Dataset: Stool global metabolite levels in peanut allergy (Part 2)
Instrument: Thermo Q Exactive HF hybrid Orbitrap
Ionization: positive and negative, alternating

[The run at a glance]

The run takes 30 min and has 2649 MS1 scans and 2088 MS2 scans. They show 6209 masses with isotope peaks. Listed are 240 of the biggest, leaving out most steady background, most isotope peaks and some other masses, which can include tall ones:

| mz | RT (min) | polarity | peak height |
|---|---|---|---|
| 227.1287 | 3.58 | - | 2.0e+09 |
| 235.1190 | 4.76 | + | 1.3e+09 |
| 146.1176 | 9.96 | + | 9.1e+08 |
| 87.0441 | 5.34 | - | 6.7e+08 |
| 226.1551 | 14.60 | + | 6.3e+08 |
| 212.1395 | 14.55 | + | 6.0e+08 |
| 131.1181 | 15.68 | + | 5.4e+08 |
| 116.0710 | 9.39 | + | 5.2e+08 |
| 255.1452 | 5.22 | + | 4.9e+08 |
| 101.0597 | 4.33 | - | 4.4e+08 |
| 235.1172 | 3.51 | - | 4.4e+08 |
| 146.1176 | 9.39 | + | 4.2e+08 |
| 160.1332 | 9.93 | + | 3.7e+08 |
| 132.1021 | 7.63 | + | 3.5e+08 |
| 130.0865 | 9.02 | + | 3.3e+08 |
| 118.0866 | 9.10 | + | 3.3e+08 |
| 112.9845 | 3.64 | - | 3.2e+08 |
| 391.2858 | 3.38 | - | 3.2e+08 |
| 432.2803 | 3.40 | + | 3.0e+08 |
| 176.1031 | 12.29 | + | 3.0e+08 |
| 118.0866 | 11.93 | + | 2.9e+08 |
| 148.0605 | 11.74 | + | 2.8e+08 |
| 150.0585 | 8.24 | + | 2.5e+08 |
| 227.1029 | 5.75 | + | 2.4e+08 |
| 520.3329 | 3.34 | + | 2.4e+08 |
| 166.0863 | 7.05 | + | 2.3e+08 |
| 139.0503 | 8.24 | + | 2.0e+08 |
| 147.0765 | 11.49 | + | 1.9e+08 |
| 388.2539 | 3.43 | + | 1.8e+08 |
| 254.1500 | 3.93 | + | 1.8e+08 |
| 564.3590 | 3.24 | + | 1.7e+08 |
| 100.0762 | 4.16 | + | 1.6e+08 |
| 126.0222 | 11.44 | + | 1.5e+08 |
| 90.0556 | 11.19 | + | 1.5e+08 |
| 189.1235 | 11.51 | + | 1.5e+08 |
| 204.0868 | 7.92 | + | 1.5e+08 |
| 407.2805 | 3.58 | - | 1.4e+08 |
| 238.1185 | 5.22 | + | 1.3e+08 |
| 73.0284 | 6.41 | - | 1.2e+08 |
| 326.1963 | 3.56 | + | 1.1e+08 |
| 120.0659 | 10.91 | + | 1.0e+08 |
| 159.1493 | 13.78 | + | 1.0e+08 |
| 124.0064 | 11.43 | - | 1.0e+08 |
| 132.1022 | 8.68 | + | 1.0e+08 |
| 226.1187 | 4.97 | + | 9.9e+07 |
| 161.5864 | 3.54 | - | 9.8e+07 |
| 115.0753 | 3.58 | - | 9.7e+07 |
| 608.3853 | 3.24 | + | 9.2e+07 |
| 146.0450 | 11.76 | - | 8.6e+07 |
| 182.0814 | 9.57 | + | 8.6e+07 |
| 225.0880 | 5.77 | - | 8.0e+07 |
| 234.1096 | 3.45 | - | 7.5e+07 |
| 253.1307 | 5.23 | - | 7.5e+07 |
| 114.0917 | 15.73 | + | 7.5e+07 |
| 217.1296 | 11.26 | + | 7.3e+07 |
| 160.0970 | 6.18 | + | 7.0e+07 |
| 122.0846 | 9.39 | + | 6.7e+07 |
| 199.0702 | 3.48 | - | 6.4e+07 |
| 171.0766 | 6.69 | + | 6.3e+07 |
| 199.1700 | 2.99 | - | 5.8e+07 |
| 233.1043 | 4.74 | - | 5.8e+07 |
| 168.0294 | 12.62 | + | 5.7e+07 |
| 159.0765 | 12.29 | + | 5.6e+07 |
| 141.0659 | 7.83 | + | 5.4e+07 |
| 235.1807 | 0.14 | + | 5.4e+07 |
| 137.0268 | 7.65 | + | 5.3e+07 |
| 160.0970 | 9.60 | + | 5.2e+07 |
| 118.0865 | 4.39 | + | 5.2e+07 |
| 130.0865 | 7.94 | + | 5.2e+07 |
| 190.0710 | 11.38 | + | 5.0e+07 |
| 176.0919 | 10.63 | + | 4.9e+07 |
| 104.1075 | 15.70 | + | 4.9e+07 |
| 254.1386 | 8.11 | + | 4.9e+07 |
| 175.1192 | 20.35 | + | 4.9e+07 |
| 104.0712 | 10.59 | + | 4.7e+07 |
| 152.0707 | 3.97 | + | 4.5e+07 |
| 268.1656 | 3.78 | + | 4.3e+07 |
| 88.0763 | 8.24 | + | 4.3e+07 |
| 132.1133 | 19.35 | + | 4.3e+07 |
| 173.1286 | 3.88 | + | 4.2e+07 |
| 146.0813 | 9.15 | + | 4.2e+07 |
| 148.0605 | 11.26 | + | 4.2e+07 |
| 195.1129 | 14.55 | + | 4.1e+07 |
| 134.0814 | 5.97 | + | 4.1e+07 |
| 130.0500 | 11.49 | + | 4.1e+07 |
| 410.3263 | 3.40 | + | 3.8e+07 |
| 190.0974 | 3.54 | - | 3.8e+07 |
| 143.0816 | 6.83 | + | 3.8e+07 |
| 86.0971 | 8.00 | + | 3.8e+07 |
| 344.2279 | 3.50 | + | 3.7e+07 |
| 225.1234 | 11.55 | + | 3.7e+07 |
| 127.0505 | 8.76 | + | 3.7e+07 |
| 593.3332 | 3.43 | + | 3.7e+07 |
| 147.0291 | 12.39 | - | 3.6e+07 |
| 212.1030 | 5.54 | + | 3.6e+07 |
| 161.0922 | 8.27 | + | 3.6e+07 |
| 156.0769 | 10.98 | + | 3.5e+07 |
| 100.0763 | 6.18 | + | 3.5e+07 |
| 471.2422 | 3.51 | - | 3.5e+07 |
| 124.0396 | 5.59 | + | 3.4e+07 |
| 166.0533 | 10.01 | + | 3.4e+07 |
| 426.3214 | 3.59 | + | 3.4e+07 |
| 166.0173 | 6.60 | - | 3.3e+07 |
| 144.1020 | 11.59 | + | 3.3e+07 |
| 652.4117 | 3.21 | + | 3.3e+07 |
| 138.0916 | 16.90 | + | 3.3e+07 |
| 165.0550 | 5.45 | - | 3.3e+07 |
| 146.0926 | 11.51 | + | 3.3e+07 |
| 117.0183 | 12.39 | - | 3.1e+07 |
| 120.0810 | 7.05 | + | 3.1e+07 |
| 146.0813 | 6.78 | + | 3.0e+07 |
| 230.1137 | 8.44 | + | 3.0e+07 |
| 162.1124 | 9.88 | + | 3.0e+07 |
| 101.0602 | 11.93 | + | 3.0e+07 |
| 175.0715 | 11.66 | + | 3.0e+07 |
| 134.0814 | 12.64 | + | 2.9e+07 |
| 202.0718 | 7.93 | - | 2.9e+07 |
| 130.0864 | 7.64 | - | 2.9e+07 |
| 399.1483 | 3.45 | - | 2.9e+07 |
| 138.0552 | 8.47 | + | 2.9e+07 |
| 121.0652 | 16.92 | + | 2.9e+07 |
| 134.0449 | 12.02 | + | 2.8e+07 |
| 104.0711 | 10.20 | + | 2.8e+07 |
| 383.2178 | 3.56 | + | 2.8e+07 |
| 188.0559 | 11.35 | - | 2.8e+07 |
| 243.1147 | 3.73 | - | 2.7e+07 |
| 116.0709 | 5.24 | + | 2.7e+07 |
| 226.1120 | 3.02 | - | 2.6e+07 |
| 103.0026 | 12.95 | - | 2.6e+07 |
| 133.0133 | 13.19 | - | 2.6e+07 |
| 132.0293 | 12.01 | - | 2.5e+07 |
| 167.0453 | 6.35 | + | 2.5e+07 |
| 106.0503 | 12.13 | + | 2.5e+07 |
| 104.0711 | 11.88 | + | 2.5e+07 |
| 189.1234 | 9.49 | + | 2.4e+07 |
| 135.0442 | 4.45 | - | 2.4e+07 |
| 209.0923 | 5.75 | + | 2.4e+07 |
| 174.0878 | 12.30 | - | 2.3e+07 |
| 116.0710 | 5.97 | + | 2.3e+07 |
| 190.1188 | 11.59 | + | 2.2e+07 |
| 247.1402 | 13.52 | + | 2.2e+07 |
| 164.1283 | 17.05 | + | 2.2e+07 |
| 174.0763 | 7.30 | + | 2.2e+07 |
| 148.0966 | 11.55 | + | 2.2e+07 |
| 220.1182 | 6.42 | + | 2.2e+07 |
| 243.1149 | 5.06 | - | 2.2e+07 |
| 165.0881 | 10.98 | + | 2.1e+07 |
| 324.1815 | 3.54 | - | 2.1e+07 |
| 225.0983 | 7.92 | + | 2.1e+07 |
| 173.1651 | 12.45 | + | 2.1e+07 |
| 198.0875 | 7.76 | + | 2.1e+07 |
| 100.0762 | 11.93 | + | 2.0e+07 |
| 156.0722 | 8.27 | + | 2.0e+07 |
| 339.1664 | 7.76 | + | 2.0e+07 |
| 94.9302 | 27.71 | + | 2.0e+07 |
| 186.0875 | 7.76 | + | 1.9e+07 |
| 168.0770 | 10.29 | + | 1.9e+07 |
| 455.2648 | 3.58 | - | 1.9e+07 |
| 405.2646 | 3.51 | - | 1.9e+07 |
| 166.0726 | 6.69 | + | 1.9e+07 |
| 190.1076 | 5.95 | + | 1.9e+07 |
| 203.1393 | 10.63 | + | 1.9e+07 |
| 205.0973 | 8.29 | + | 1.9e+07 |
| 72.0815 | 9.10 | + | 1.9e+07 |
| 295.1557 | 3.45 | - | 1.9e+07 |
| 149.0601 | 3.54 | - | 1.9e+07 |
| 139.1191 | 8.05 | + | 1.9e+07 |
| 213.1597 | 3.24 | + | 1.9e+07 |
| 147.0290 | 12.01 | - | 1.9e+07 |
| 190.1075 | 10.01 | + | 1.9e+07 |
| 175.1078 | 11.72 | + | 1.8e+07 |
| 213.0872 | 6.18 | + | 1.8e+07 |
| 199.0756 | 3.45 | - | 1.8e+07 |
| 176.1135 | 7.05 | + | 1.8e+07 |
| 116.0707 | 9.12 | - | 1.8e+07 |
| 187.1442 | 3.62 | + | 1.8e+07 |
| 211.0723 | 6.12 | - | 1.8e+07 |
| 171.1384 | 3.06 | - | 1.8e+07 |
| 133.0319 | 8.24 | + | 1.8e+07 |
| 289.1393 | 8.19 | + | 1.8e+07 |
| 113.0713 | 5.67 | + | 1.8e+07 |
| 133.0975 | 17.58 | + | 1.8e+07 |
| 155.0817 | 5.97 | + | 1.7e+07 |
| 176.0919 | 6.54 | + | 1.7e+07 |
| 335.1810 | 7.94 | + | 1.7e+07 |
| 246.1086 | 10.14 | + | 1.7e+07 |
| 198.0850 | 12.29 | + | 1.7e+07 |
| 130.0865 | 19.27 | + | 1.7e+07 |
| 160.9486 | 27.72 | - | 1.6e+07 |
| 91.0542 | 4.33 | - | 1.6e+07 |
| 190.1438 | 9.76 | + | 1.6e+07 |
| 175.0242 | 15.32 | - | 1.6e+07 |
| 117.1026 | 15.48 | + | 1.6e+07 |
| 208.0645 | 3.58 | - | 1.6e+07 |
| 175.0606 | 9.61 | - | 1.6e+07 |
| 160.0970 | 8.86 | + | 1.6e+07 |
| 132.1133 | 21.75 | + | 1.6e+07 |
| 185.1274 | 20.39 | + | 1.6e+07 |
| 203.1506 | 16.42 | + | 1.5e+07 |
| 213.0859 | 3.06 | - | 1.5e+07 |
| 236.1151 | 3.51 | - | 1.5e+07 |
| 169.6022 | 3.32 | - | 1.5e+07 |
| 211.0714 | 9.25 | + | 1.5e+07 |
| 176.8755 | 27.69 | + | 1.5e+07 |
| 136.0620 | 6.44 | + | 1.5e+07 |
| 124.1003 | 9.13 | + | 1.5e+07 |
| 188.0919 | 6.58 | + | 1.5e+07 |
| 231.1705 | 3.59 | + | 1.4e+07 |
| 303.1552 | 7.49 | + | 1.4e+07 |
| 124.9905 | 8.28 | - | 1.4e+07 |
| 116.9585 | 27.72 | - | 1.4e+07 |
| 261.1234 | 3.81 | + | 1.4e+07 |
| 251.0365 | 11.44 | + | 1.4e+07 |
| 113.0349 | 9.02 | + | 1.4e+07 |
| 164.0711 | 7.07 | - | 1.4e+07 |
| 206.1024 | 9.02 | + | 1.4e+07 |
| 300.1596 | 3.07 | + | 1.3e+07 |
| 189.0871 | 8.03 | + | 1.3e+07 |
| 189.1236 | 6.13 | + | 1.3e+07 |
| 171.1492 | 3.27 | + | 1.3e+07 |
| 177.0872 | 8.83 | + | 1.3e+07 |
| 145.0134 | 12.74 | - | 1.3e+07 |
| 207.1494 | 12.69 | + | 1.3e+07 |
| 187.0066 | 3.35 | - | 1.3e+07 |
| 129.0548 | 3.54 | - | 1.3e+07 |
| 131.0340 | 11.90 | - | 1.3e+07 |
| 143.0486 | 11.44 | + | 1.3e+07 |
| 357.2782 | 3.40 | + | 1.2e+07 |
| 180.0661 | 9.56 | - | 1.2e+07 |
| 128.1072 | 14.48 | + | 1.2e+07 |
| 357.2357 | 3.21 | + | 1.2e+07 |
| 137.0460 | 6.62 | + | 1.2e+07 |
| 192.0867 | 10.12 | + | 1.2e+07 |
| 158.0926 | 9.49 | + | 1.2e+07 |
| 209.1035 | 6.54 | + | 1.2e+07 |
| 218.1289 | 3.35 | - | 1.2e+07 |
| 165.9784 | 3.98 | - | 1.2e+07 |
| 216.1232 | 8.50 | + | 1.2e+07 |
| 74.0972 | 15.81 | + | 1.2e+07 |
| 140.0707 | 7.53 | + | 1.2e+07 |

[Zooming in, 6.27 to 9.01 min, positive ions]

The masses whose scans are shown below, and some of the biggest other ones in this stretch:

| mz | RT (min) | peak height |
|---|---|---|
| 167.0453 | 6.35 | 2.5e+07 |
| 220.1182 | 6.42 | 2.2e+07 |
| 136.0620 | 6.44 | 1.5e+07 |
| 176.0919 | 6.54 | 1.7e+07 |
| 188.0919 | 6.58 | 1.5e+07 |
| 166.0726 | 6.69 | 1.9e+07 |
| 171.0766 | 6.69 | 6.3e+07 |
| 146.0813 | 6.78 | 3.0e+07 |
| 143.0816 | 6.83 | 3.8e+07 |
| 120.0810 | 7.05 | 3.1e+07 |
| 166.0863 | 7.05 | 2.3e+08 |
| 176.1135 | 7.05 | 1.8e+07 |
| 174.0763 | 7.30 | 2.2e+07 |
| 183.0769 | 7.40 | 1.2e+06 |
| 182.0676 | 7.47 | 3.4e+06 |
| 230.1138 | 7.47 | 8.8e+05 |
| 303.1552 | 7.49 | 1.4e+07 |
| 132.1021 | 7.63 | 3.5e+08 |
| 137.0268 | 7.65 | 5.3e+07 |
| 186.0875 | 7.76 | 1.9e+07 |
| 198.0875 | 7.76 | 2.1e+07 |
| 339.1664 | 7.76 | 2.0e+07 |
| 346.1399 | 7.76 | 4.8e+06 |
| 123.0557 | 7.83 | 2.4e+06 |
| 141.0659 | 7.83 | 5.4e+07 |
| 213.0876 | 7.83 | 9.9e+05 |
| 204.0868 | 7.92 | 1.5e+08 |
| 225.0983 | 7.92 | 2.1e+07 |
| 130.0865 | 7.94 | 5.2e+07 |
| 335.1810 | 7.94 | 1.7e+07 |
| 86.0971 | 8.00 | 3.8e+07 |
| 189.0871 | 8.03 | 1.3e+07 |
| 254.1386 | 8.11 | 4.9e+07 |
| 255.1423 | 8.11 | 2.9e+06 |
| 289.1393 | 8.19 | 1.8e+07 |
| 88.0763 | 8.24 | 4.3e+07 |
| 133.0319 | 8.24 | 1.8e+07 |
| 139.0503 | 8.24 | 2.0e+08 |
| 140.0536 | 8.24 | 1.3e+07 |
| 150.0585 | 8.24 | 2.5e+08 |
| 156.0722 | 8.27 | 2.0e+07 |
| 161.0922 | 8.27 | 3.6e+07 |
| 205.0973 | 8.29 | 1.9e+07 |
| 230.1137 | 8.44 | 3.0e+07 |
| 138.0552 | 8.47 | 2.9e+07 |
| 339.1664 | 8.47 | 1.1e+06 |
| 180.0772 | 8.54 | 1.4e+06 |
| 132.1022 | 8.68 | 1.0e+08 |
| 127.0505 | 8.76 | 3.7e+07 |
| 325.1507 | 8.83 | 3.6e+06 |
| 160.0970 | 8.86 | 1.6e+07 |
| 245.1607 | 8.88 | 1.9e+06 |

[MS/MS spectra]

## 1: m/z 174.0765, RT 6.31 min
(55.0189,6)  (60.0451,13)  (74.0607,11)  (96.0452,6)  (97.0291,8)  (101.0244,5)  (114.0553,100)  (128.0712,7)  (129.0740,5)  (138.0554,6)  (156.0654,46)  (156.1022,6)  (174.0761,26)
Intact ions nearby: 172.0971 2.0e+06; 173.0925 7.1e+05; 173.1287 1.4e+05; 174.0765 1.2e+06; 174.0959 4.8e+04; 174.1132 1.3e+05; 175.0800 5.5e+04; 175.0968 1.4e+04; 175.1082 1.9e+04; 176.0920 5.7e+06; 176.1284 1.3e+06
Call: Ion formula C7H12NO4+; adduct and structure open.
Annotated peaks:
55.0189 = C3H3O+
60.0451 = C2H6NO+
74.0607 = C3H8NO+
96.0452 = C5H6NO+
97.0291 = C5H5O2+
101.0244 = C4H5O3+
114.0553 = C5H8NO2+
128.0712 = C6H10NO2+
138.0554 = C7H8NO2+
156.0654 = C7H10NO3+
174.0761 = C7H12NO4+ (precursor)
Structure candidates for C7H13NO5 [M+H-H2O]+, most likely first:
N-[(2S,3S,4R)-1,2,4-trihydroxy-5-oxopentan-3-yl]acetamide, CC(=O)NC(C(O)C=O)C(O)CO, p=24%
something else, p=76%

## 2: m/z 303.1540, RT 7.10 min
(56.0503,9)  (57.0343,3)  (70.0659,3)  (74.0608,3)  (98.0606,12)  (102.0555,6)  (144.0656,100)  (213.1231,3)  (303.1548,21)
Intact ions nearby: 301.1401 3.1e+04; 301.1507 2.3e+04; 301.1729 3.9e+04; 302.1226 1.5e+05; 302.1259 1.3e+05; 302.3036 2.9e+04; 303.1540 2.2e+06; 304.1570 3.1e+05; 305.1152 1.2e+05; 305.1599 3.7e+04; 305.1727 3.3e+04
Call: C13H23N2O6+; most likely C13H22N2O6 as [M+H]+. No structure assigned. Class: Carboxylic acids and derivatives.
Annotated peaks:
56.0503 = C3H6N+
98.0606 = C5H8NO+
102.0555 = C4H8NO2+
144.0656 = C6H10NO3+
303.1548 = C13H23N2O6+ (precursor)

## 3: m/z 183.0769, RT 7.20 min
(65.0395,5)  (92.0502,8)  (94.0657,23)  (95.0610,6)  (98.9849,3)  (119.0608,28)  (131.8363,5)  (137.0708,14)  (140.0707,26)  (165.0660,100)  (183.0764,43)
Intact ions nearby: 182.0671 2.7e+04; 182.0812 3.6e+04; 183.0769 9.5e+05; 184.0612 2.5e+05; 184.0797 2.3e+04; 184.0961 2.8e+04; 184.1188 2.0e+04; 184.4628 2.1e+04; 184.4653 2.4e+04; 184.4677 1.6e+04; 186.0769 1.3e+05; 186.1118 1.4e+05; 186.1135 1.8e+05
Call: Ion formula probably C8H11N2O3+. The call may need more than this one scan.
Annotated peaks:
65.0395 = C5H5+
92.0502 = C6H6N+
94.0657 = C6H8N+
95.0610 = C5H7N2+
119.0608 = C7H7N2+
137.0708 = C7H9N2O+
140.0707 = C7H10NO2+
165.0660 = C8H9N2O2+
183.0764 = C8H11N2O3+ (precursor)

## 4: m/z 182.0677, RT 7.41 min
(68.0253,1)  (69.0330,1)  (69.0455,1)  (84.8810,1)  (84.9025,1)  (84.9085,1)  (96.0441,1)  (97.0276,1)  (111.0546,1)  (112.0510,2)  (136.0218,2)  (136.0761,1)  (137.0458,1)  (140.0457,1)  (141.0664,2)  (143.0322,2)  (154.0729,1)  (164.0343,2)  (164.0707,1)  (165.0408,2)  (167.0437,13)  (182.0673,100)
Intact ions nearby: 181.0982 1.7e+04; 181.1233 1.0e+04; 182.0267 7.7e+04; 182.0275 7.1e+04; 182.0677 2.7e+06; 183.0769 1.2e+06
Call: C6H8N5O2+; most likely C6H7N5O2 as [M+H]+. No structure assigned. Class: Imidazopyrimidines.
Annotated peaks:
69.0455 = C3H5N2+
112.0510 = C4H6N3O+
137.0458 = C5H5N4O+
140.0457 = C5H6N3O2+
154.0729 = C5H8N5O+
165.0408 = C6H5N4O2+
167.0437 = C5H5N5O2+•
182.0673 = C6H8N5O2+ (precursor)
Structure candidates for C6H7N5O2 [M+H]+, most likely first:
2-imino-7-methyl-3H-purine-6,8-diol, Cn1c(=O)[nH]c2[nH]c(N)nc(=O)c21, p=8%
2-amino-8-methoxy-1,7-dihydropurin-6-one, COc1nc2nc(N)[nH]c(=O)c2[nH]1, p=6%
2-amino-6-methoxy-7,9-dihydropurin-8-one, COc1nc(N)nc2[nH]c(=O)[nH]c12, p=3%
something else, p=83%

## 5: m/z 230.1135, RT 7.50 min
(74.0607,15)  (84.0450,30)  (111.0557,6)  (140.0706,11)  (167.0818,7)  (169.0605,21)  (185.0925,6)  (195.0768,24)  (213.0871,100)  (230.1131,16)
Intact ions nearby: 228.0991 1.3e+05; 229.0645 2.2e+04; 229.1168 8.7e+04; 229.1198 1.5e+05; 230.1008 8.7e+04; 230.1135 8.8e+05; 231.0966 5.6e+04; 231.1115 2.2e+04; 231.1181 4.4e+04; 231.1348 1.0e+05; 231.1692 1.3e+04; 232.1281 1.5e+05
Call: Ion formula C9H16N3O4+; adduct and structure open.
Annotated peaks:
74.0607 = C3H8NO+
84.0450 = C4H6NO+
111.0557 = C5H7N2O+
140.0706 = C7H10NO2+
167.0818 = C8H11N2O2+
169.0605 = C7H9N2O3+
185.0925 = C8H13N2O3+
195.0768 = C9H11N2O3+
213.0871 = C9H13N2O4+
230.1131 = C9H16N3O4+ (precursor)

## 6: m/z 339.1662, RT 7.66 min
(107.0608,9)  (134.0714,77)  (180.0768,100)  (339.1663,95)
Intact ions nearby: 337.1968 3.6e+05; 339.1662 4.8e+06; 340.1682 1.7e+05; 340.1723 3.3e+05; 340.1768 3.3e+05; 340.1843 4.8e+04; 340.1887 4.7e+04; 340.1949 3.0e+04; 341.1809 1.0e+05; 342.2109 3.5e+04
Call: Ion formula probably C15H23N4O5+.
Annotated peaks:
107.0608 = C6H7N2+
134.0714 = C7H8N3+
180.0768 = C8H10N3O2+
339.1663 = C15H23N4O5+ (precursor)

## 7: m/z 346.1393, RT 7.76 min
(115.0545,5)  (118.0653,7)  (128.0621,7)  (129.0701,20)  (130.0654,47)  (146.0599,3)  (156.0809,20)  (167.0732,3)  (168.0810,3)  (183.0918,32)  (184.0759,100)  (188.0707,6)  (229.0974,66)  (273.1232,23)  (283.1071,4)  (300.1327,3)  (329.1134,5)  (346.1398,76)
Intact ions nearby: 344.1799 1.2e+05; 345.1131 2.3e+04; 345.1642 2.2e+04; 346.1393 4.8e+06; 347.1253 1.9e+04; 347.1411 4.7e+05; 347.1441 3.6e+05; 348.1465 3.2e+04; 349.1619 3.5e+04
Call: Tentative formulas, best first: C17H20N3O5+ 0.79. Top candidate: [M+H]+ of C17H19N3O5. If C17H20N3O5+: fragment formulas: 329.1134 C17H17N2O5+, 273.1232 C15H17N2O3+, 229.0974 C13H13N2O2+, 188.0707 C11H10NO2+, 184.0759 C12H10NO+, 183.0918 C12H11N2+, 156.0809 C11H10N+, 130.0654 C9H8N+, 129.0701 C10H9+, 118.0653 C8H8N+, 115.0545 C9H7+.

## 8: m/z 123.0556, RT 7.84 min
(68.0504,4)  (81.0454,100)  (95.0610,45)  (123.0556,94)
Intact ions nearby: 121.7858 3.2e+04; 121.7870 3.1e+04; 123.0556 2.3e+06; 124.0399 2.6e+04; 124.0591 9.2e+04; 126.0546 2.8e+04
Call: [M+H-H2O]+ of C6H8N2O2, probably imidazole propionate, O=C(O)CCc1c[nH]cn1. Class: Azoles.
Annotated peaks:
68.0504 = C4H6N+
81.0454 = C4H5N2+
95.0610 = C5H7N2+
123.0556 = C6H7N2O+ (precursor)
Structure candidates for C6H8N2O2 [M+H-H2O]+, most likely first:
imidazole propionate, O=C(O)CCc1c[nH]cn1, p=81%
something else, p=19%

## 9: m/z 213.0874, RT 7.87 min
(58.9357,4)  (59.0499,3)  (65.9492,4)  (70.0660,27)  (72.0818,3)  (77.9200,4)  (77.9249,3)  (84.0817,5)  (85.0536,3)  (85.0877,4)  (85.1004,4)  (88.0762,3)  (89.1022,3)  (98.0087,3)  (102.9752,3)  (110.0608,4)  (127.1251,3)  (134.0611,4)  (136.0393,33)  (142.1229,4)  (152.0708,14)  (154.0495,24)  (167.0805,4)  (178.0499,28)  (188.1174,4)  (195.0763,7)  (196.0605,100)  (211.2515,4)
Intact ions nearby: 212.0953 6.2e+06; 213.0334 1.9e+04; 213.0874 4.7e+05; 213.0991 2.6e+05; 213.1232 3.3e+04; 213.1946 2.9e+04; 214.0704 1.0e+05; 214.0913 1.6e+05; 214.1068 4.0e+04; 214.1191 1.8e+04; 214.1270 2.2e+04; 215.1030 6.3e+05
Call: Mass differences fit NH3 to 196.0605, H2O + NH3 to 178.0499. By mass alone: 152.0708 C8H10NO2+, 70.0660 C4H8N+. Often a marker: 70.0660 (proline immonium); isomers are possible.

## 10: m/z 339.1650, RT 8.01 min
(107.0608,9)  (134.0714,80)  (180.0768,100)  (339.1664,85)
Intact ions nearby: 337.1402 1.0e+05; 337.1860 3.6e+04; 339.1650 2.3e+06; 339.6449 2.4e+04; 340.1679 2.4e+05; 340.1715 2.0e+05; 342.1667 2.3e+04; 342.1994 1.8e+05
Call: Ion formula probably C15H23N4O5+.
Annotated peaks:
107.0608 = C6H7N2+
134.0714 = C7H8N3+
180.0768 = C8H10N3O2+
339.1664 = C15H23N4O5+ (precursor)

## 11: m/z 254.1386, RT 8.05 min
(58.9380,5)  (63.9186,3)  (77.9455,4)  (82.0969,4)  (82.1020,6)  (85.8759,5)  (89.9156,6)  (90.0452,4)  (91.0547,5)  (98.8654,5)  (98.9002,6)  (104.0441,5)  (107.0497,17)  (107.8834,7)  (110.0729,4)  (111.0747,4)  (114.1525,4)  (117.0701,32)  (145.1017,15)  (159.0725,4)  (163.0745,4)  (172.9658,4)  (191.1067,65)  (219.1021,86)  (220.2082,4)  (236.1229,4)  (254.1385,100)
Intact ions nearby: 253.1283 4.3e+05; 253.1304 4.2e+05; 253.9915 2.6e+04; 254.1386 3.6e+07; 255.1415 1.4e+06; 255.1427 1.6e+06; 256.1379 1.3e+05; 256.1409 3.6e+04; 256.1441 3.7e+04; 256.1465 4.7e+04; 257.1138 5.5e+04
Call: Ion formula probably C13H20NO4+. A better scan would help confirm this.
Annotated peaks:
91.0547 = C7H7+
107.0497 = C7H7O+
117.0701 = C9H9+
145.1017 = C11H13+
191.1067 = C12H15O2+
219.1021 = C13H15O3+
254.1385 = C13H20NO4+ (precursor)
Structure candidates for C13H16O4 [M+NH4]+, most likely first:
Ibuprofen carboxy acid, CC(Cc1ccc(C(C)C(=O)O)cc1)C(=O)O, p=13%
something else, p=87%

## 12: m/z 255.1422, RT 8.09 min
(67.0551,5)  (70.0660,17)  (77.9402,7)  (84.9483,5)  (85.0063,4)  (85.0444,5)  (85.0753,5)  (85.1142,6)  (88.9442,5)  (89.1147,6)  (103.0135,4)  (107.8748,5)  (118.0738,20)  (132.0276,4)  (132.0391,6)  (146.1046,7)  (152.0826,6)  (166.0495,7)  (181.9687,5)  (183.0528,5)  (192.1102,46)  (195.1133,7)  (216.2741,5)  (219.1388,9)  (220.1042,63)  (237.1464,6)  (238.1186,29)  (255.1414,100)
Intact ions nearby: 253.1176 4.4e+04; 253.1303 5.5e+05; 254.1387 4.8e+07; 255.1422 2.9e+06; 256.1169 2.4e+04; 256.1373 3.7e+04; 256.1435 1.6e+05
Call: Ion formula probably C13H20NO4+. The selected precursor is its M+1 isotope peak.

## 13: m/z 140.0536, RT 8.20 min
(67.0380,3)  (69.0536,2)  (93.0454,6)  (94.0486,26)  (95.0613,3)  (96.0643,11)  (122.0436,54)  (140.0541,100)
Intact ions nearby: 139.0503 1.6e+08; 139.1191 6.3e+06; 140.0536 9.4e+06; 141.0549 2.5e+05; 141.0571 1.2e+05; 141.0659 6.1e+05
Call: Ion formula C6H7N2O2+; adduct and structure open. The selected precursor is its M+1 isotope peak.

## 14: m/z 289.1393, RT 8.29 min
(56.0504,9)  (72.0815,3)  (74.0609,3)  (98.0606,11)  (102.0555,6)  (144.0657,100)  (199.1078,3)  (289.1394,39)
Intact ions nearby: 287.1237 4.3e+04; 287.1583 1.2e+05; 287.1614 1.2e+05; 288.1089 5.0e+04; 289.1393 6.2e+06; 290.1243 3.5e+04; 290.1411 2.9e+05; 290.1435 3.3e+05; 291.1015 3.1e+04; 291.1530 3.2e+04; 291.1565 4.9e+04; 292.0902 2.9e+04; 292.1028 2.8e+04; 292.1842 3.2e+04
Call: C12H21N2O6+; most likely C12H20N2O6 as [M+H]+. No structure assigned. Class: Carboxylic acids and derivatives.
Annotated peaks:
56.0504 = C3H6N+
98.0606 = C5H8NO+
102.0555 = C4H8NO2+
144.0657 = C6H10NO3+
289.1394 = C12H21N2O6+ (precursor)

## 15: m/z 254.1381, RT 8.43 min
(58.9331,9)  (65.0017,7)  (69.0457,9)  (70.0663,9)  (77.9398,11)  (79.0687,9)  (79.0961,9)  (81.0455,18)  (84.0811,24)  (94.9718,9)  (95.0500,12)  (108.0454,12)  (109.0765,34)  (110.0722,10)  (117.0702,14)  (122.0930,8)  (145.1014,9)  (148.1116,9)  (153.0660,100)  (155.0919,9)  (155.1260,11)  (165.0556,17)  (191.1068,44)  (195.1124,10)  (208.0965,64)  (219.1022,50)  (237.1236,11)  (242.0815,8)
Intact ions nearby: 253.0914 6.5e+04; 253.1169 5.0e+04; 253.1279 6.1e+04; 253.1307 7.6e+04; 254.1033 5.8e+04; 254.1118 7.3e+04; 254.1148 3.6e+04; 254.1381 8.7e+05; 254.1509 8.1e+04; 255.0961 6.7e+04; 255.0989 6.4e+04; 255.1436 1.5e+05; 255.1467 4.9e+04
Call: Mass differences fit H2O + NH3 to 219.1022, C2H6O to 208.0965. By mass alone: 145.1014 C11H13+, 117.0702 C9H9+, 109.0765 C6H9N2+, 95.0500 C6H7O+, 84.0811 C5H10N+, 81.0455 C4H5N2+. Often a marker: 84.0811 (lysine or pipecolate immonium); isomers are possible.

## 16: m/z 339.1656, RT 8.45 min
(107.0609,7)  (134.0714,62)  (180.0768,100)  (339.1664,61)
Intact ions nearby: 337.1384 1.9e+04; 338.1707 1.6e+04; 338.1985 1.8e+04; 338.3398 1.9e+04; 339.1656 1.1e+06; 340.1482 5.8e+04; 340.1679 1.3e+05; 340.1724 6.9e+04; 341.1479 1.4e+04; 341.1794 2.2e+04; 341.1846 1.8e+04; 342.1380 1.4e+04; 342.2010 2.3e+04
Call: Ion formula probably C15H23N4O5+.
Annotated peaks:
107.0609 = C6H7N2+
134.0714 = C7H8N3+
180.0768 = C8H10N3O2+
339.1664 = C15H23N4O5+ (precursor)

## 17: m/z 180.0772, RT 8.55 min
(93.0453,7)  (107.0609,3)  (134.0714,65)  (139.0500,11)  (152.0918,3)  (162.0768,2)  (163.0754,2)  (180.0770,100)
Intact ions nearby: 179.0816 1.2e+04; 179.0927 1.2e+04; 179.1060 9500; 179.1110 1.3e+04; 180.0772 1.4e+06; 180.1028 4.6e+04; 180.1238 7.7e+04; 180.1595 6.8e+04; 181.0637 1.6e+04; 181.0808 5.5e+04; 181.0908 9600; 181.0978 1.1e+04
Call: Elutes with scan 16, which has this ion among its fragments, so it may be a piece formed before the scan. Going by this scan only: C8H10N3O2+; most likely C8H9N3O2 as [M+H]+. No structure assigned.
Annotated peaks:
93.0453 = C5H5N2+
107.0609 = C6H7N2+
134.0714 = C7H8N3+
139.0500 = C6H7N2O2+
180.0770 = C8H10N3O2+ (precursor)

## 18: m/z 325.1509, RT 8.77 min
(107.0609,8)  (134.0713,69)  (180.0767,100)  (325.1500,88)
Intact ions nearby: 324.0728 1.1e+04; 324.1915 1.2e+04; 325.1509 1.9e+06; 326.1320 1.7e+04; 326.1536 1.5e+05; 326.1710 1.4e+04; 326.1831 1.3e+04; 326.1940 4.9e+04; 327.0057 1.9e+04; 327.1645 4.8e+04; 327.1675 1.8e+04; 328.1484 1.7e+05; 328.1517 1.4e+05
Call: C14H21N4O5+; most likely C14H20N4O5 as [M+H]+. No structure assigned. Class: Carboxylic acids and derivatives.
Annotated peaks:
107.0609 = C6H7N2+
134.0713 = C7H8N3+
180.0767 = C8H10N3O2+
325.1500 = C14H21N4O5+ (precursor)

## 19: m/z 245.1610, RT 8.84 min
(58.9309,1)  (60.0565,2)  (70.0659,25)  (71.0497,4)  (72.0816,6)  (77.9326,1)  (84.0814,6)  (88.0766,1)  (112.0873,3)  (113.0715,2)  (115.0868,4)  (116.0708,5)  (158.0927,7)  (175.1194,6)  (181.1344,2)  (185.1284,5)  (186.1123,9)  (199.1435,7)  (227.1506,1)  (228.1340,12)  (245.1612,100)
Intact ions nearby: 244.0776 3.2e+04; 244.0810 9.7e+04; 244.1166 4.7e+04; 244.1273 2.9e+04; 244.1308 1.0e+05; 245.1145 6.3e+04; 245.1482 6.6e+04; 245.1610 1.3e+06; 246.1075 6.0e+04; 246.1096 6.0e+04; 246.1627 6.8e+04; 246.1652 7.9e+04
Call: Formula C10H20N4O3, ion [M+H]+. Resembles C4:0 N-Acyl Arginine (OC(=O)C(CCCN=C(N)N)NC(=O)CCC) but not peak for peak; possibly an isomer.
Annotated peaks:
70.0659 = C4H8N+
71.0497 = C4H7O+
72.0816 = C4H10N+
88.0766 = C4H10NO+
112.0873 = C5H10N3+
113.0715 = C5H9N2O+
115.0868 = C5H11N2O+
116.0708 = C5H10NO2+
158.0927 = C6H12N3O2+
175.1194 = C6H15N4O2+
185.1284 = C9H17N2O2+
186.1123 = C9H16NO3+
227.1506 = C10H19N4O2+
228.1340 = C10H18N3O3+
245.1612 = C10H21N4O3+ (precursor)

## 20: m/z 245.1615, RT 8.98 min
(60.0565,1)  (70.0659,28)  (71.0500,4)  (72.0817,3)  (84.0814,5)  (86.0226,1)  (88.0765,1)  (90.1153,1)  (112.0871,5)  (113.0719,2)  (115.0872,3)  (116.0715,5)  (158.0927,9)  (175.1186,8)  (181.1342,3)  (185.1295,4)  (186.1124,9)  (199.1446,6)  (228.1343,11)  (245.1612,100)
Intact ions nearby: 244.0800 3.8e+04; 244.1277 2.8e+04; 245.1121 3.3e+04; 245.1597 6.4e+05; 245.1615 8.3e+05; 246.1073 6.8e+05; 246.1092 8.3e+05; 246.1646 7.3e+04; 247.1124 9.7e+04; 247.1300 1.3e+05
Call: C10H20N4O3, [M+H]+: C4:0 N-Acyl Arginine or an isomer (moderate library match). CCCC(=O)NC(CCCN=C(N)N)C(=O)O.
Annotated peaks:
70.0659 = C4H8N+
71.0500 = C4H7O+
72.0817 = C4H10N+
88.0765 = C4H10NO+
112.0871 = C5H10N3+
113.0719 = C5H9N2O+
115.0872 = C5H11N2O+
116.0715 = C5H10NO2+
158.0927 = C6H12N3O2+
175.1186 = C6H15N4O2+
185.1295 = C9H17N2O2+
186.1124 = C9H16NO3+
228.1343 = C10H18N3O3+
245.1612 = C10H21N4O3+ (precursor)

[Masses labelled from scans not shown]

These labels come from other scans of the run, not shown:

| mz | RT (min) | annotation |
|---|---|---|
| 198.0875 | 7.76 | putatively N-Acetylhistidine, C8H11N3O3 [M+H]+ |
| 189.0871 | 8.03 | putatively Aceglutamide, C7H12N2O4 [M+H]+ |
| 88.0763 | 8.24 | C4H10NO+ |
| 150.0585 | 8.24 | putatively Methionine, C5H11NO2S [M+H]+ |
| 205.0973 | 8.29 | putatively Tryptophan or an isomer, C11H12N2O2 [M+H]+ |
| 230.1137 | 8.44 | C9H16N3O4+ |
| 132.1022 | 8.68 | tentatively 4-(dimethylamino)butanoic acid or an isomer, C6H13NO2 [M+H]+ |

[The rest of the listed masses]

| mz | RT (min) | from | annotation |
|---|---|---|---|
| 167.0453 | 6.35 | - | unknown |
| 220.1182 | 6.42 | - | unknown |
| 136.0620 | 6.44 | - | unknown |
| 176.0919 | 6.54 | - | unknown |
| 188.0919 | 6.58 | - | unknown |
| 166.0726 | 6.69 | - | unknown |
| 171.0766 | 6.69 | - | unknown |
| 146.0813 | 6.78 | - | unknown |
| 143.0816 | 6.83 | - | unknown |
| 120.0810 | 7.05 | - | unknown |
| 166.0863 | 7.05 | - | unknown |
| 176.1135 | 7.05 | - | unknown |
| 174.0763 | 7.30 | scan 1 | C7H12NO4+ |
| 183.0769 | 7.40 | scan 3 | tentatively C8H11N2O3+ |
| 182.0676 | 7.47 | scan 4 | probably C6H7N5O2 [M+H]+ |
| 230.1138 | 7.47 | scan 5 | C9H16N3O4+ |
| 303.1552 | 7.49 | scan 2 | probably C13H22N2O6 [M+H]+ |
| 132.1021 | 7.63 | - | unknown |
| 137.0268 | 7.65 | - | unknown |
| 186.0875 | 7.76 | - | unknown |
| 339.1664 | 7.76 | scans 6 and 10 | tentatively C15H23N4O5+ |
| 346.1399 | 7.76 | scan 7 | unknown |
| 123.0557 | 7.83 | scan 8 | likely imidazole propionate, C6H8N2O2 [M+H-H2O]+ |
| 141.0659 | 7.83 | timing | probably [M+H]+ of the molecule that gives 123.0557 (likely imidazole propionate) |
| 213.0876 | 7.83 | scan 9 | unknown |
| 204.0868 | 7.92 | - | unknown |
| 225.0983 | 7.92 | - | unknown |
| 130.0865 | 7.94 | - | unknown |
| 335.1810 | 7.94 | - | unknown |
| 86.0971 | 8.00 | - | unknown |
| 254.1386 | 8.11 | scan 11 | tentatively C13H20NO4+ |
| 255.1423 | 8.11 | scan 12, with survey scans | probably an isotope peak of 254.1386 |
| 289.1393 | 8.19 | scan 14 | probably C12H20N2O6 [M+H]+ |
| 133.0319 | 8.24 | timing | probably [M+H-NH3]+ of the molecule that gives 150.0585 (putatively Methionine) |
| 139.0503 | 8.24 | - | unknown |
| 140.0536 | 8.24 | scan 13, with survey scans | probably an isotope peak of 139.0503 |
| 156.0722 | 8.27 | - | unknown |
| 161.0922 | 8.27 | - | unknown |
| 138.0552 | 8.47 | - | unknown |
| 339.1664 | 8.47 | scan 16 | tentatively C15H23N4O5+ |
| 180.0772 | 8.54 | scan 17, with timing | C8H10N3O2+, probably an in-source fragment of the molecule that gives 339.1664 (tentatively C15H23N4O5+) |
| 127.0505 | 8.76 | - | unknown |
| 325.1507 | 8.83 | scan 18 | probably C14H20N4O5 [M+H]+ |
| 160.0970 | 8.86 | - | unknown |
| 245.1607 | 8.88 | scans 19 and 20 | tentatively C4:0 N-Acyl Arginine or an isomer, C10H20N4O3 [M+H]+ |

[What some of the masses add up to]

- At 7.83 min, 2 masses probably come from one molecule, likely imidazole propionate (C6H8N2O2): 123.0557 [M+H-H2O]+ and 141.0659 [M+H]+.
- At 8.24 min, 2 masses probably come from one molecule, putatively Methionine (C5H11NO2S): 150.0585 [M+H]+ and 133.0319 [M+H-NH3]+.